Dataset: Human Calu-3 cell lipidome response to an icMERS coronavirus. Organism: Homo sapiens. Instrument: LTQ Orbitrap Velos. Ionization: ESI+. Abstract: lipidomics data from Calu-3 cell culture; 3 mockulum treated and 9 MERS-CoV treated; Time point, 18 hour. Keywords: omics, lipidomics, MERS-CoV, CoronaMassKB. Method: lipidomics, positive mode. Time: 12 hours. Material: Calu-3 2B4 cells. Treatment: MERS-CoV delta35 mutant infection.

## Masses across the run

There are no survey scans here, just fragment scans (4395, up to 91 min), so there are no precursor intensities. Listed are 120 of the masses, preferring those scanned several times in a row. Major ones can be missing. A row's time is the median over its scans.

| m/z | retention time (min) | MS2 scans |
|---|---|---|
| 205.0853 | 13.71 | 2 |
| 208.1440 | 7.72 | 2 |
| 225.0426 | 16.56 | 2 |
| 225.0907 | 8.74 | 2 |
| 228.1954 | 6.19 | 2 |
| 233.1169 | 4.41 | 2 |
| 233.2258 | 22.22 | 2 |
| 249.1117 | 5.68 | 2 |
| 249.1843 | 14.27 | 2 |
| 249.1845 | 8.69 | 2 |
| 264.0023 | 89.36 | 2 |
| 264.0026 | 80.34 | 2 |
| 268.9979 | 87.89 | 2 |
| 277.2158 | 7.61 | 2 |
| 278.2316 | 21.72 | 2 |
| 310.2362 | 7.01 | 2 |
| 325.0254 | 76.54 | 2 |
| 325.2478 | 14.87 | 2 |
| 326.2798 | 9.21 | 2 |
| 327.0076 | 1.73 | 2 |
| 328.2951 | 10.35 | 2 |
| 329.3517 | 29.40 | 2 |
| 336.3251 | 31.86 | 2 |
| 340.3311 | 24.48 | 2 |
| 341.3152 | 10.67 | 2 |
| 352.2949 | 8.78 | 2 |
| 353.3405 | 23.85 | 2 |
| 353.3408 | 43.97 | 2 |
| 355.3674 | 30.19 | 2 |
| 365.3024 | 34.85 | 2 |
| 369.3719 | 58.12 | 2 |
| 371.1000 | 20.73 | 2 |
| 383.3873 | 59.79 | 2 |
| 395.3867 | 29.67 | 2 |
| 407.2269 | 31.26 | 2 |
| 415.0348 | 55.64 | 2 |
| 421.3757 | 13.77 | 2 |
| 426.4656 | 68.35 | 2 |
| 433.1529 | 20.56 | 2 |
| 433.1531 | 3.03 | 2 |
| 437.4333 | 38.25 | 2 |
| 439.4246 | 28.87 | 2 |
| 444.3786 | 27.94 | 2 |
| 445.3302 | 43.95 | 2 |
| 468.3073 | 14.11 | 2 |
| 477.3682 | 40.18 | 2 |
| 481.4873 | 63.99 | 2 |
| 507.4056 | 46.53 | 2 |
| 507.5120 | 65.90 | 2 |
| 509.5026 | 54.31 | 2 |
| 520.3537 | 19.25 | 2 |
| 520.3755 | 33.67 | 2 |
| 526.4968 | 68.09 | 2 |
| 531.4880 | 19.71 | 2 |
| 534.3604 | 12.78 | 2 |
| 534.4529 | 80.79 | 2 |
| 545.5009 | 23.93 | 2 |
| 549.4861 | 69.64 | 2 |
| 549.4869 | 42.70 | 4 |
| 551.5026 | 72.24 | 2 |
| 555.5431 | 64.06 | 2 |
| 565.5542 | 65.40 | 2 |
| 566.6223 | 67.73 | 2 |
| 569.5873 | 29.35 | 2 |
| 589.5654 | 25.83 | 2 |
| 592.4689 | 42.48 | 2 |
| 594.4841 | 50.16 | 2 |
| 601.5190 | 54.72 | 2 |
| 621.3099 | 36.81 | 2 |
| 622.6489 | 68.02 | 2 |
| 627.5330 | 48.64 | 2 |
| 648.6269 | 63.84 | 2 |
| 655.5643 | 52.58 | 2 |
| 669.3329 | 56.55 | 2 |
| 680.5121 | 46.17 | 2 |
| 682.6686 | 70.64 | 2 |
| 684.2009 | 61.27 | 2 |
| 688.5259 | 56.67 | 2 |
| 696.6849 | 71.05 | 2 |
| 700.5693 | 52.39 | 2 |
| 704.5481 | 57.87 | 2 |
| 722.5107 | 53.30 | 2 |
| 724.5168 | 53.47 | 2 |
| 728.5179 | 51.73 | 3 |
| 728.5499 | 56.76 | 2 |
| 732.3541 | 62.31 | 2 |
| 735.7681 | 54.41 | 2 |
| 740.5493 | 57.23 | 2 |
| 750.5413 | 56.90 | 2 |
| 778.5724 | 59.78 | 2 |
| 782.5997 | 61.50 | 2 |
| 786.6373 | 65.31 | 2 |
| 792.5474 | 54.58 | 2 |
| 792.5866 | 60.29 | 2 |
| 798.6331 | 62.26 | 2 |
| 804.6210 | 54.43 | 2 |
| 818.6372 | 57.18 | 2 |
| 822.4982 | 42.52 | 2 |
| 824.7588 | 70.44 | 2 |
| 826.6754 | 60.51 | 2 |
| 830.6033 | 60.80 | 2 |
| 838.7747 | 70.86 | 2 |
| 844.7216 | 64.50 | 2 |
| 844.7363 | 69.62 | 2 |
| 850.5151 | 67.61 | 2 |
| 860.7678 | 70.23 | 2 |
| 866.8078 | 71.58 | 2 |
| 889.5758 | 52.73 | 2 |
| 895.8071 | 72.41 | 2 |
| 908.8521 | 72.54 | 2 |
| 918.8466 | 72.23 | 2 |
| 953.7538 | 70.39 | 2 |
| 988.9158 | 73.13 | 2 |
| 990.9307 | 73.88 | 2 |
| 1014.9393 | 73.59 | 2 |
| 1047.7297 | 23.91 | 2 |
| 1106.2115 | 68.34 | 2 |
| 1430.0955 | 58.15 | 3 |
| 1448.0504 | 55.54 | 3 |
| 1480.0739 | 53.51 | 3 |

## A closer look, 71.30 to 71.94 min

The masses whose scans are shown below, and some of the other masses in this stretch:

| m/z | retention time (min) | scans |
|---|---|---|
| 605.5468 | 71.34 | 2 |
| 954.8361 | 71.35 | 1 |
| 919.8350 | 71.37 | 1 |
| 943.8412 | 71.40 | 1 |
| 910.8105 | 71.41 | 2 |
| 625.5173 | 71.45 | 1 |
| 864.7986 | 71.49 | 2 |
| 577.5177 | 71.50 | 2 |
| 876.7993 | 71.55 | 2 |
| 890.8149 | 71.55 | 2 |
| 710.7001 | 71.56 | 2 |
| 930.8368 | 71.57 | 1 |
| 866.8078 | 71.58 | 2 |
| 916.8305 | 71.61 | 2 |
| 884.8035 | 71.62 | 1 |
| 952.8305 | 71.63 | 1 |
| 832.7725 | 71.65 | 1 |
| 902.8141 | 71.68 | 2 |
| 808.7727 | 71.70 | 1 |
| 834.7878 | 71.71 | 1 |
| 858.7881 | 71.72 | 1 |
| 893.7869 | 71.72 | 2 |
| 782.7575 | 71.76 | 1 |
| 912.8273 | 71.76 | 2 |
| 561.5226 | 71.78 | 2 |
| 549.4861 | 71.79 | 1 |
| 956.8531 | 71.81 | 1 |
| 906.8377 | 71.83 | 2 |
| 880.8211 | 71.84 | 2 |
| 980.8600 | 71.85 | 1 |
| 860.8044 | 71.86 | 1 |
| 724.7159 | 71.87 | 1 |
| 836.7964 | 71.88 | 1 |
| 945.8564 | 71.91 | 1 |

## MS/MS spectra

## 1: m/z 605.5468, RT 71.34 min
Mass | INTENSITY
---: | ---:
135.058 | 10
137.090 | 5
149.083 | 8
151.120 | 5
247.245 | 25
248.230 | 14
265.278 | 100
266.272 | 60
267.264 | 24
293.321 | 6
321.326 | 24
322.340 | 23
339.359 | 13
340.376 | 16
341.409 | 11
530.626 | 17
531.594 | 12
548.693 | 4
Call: Best ion formula, uncertain: C39H73O4+. A better scan would help confirm this.

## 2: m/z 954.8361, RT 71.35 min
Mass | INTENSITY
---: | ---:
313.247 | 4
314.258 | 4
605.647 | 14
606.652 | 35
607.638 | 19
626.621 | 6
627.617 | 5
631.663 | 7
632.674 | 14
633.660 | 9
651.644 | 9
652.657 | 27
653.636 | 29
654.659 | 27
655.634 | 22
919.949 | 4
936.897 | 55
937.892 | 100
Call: Ion formula C61H110NO6+; adduct and structure open. The selected precursor is its M+2 isotope peak.

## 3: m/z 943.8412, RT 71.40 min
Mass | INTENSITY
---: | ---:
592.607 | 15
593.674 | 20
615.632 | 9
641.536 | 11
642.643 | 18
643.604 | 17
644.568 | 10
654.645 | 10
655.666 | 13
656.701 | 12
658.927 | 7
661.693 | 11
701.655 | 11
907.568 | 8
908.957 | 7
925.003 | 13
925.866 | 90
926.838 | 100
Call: Best ion formula, uncertain: C59H111N2O6+. This ion alone may not settle the call.

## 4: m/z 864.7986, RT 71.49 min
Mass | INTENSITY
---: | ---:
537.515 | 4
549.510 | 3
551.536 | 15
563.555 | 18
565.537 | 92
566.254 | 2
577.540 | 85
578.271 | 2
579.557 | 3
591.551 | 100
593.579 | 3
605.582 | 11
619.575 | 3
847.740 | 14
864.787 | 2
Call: Best ion formula, uncertain: C54H106NO6+. A better scan would help confirm this.

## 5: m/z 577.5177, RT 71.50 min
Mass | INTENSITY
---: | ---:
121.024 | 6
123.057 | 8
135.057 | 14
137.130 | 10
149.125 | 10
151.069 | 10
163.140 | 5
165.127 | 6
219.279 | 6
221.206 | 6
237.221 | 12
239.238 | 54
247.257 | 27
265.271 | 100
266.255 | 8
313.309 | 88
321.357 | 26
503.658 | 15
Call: Best ion formula, uncertain: C37H69O4+.

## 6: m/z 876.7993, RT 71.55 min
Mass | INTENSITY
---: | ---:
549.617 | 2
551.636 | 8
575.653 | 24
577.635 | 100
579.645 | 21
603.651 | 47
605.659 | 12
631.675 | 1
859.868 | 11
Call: Ion formula C55H106NO6+; adduct and structure open. A better scan would help confirm this.

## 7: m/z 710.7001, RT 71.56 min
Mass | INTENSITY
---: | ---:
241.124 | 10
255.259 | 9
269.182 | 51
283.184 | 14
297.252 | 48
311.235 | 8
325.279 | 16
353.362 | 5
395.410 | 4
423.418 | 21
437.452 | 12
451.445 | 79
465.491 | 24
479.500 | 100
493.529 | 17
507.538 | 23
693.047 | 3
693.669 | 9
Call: Best ion formula, uncertain: C45H92NO4+. Some main peaks are unassigned, so the spectrum may be mixed.

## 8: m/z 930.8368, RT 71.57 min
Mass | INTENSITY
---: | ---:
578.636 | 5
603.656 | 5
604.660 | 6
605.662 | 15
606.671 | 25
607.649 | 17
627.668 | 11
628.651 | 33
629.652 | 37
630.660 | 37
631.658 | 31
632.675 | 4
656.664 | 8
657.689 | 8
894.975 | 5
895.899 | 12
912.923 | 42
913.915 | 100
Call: Best ion formula, uncertain: C59H110NO6+. The selected precursor is its M+2 isotope peak.

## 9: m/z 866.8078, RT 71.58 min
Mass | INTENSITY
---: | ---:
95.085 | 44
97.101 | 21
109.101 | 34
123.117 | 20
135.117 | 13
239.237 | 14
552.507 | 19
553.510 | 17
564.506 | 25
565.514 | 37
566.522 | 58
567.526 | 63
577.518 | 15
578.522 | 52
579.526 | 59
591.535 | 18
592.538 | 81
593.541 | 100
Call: Best ion formula, uncertain: C54H106NO6+. The selected precursor is its M+2 isotope peak.

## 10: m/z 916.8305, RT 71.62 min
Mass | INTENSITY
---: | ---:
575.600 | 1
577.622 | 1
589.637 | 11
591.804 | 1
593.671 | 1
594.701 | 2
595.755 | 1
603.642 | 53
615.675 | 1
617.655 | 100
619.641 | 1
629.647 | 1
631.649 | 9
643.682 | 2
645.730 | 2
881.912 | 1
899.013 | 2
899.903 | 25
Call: Best ion formula, uncertain: C58H110NO6+. A better scan would help confirm this.

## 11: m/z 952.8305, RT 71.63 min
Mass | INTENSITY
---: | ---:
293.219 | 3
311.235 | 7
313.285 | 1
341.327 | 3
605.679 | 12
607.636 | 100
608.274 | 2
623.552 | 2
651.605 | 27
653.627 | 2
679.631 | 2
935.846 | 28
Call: C61H110NO6+; most likely C61H106O6 as [M+NH4]+. No structure assigned. A better scan would help confirm this. Estimated probability 0.80.
Peak formulas, by exact mass: m/z 651.605 C45H79O2+; m/z 607.636 C41H83O2+

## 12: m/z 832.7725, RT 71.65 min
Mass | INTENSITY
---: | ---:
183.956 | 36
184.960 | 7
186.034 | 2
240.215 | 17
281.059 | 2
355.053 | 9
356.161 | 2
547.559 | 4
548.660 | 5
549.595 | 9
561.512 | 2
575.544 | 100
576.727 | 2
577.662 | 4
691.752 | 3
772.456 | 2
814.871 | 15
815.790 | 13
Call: Best ion formula, uncertain: C53H102NO5+. A better scan would help confirm this.

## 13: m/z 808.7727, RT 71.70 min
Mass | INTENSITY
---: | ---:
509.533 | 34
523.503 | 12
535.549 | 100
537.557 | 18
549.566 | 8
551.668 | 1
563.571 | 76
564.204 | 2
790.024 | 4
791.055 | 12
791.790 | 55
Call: Best ion formula, uncertain: C51H102NO5+. A better scan would help confirm this.

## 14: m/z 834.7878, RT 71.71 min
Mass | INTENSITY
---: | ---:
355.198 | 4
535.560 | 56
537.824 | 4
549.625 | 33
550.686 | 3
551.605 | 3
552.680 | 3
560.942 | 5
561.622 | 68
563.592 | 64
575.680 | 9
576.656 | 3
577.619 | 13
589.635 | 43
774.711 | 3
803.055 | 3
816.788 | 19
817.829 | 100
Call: Best ion formula, uncertain: C53H104NO5+.

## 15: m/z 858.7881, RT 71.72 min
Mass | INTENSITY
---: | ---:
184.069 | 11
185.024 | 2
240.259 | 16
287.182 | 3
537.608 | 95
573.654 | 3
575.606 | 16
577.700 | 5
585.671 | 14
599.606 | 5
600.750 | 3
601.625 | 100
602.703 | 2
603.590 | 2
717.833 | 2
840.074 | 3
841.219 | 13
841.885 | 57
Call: Best ion formula, uncertain: C55H104NO5+.

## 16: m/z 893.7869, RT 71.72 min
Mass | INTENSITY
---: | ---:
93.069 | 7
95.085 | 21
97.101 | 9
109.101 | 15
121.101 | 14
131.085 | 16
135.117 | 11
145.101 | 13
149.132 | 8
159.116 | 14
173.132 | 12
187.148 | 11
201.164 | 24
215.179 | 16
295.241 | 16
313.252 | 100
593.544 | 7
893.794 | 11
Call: Small ions: 173.132 C13H17+, 159.116 C12H15+, 149.132 C11H17+, 145.101 C11H13+, 135.117 C10H15+, 131.085 C10H11+, 121.101 C9H13+, 109.101 C8H13+, 97.101 C7H13+, 95.085 C7H11+, 93.069 C7H9+. No confident formula. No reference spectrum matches.

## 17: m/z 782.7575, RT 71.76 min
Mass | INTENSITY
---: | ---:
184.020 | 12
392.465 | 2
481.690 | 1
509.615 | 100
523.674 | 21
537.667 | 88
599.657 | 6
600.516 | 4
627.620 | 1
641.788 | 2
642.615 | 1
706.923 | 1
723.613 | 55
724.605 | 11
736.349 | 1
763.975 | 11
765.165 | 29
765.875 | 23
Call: Ion formula C49H100NO5+; adduct and structure open. A better scan would help confirm this.

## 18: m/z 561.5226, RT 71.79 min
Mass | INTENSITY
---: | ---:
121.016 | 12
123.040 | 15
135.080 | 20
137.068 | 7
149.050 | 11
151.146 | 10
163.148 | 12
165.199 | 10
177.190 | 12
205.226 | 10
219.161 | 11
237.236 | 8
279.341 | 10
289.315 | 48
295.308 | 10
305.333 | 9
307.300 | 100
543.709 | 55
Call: Best ion formula, uncertain: C37H69O3+.

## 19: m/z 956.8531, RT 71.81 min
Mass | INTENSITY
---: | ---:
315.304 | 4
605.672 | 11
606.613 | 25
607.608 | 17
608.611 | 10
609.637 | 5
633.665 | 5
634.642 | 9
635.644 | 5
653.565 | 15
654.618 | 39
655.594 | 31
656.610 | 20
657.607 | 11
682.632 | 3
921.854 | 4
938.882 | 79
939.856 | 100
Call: Best ion formula, uncertain: C61H112NO6+. The selected precursor is its M+2 isotope peak.

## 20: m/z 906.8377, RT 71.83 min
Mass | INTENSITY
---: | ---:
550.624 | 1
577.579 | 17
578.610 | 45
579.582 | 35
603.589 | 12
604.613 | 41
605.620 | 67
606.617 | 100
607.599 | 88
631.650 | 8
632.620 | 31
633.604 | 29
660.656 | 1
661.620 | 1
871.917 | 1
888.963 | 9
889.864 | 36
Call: Best ion formula, uncertain: C57H110NO6+. The selected precursor is its M+2 isotope peak.

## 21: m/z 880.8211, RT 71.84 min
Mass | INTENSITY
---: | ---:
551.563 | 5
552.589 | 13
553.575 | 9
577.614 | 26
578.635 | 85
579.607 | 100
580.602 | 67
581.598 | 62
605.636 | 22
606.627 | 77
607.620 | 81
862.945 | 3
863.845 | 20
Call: Best ion formula, uncertain: C55H108NO6+. The selected precursor is its M+2 isotope peak. Estimated probability 0.65.

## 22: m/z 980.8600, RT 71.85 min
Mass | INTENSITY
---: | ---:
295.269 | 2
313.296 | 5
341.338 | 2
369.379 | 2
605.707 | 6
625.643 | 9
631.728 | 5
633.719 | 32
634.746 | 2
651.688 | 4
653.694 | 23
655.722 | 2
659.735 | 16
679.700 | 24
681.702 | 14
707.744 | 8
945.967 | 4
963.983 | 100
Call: Best ion formula, uncertain: C63H114NO6+. A better scan would help confirm this.

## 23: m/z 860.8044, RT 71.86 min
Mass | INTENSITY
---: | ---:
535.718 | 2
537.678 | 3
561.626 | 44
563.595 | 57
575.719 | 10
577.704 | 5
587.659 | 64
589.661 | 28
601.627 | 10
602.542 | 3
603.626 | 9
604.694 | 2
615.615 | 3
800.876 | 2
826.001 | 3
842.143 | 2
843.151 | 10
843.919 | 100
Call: Best ion formula, uncertain: C55H106NO5+. A better scan would help confirm this.

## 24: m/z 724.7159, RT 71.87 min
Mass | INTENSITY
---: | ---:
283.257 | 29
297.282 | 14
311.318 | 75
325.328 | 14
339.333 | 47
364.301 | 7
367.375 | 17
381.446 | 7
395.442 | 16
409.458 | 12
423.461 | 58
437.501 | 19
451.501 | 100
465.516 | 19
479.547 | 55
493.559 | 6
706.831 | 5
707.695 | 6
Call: Best ion formula, uncertain: C46H94NO4+. Some main peaks are unassigned, so the spectrum may be mixed.

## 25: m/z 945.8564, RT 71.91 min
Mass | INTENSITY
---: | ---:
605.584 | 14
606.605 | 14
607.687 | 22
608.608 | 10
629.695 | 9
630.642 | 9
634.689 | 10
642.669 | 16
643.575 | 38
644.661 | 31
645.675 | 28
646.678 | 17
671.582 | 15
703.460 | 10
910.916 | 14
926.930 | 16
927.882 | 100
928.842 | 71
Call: Best ion formula, uncertain: C59H113N2O6+. This ion alone may not settle the call.

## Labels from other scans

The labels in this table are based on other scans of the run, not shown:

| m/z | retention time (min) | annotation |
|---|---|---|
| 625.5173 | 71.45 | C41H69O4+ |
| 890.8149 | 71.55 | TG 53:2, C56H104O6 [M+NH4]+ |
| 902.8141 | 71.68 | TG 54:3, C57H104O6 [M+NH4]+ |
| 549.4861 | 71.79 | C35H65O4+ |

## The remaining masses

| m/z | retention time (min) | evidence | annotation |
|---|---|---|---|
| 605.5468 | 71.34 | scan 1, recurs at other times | tentatively C39H73O4+ (perhaps background, or a peak's tail) |
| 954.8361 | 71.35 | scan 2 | perhaps an isotope peak of C61H110NO6+ |
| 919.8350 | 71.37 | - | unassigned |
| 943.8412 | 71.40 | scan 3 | tentatively C59H111N2O6+ |
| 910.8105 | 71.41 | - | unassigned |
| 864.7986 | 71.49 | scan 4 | tentatively C54H106NO6+ |
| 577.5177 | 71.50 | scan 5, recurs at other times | tentatively C37H69O4+ (perhaps background, or a peak's tail) |
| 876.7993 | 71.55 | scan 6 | probably C55H106NO6+ |
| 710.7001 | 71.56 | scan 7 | tentatively C45H92NO4+ (the spectrum may be mixed) |
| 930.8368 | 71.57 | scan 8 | perhaps an isotope peak of C59H110NO6+ |
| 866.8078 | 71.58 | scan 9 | perhaps an isotope peak of C54H106NO6+ |
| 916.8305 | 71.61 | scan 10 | tentatively C58H110NO6+ |
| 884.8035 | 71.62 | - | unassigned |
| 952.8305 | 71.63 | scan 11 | probably C61H106O6 [M+NH4]+ |
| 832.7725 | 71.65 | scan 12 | tentatively C53H102NO5+ |
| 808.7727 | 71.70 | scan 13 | tentatively C51H102NO5+ |
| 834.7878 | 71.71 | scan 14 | tentatively C53H104NO5+ |
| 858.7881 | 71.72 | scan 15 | tentatively C55H104NO5+ |
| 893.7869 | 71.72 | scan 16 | unassigned |
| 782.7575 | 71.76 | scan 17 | probably C49H100NO5+ |
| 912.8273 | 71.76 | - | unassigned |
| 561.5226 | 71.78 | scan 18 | tentatively C37H69O3+ |
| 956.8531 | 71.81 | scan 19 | perhaps an isotope peak of C61H112NO6+ |
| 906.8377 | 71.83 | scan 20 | perhaps an isotope peak of C57H110NO6+ |
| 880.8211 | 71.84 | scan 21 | perhaps an isotope peak of C55H108NO6+ |
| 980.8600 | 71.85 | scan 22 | tentatively C63H114NO6+ |
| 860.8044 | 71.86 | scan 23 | tentatively C55H106NO5+ |
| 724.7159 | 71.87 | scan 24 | tentatively C46H94NO4+ (the spectrum may be mixed) |
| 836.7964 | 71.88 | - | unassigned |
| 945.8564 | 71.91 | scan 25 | tentatively C59H113N2O6+ |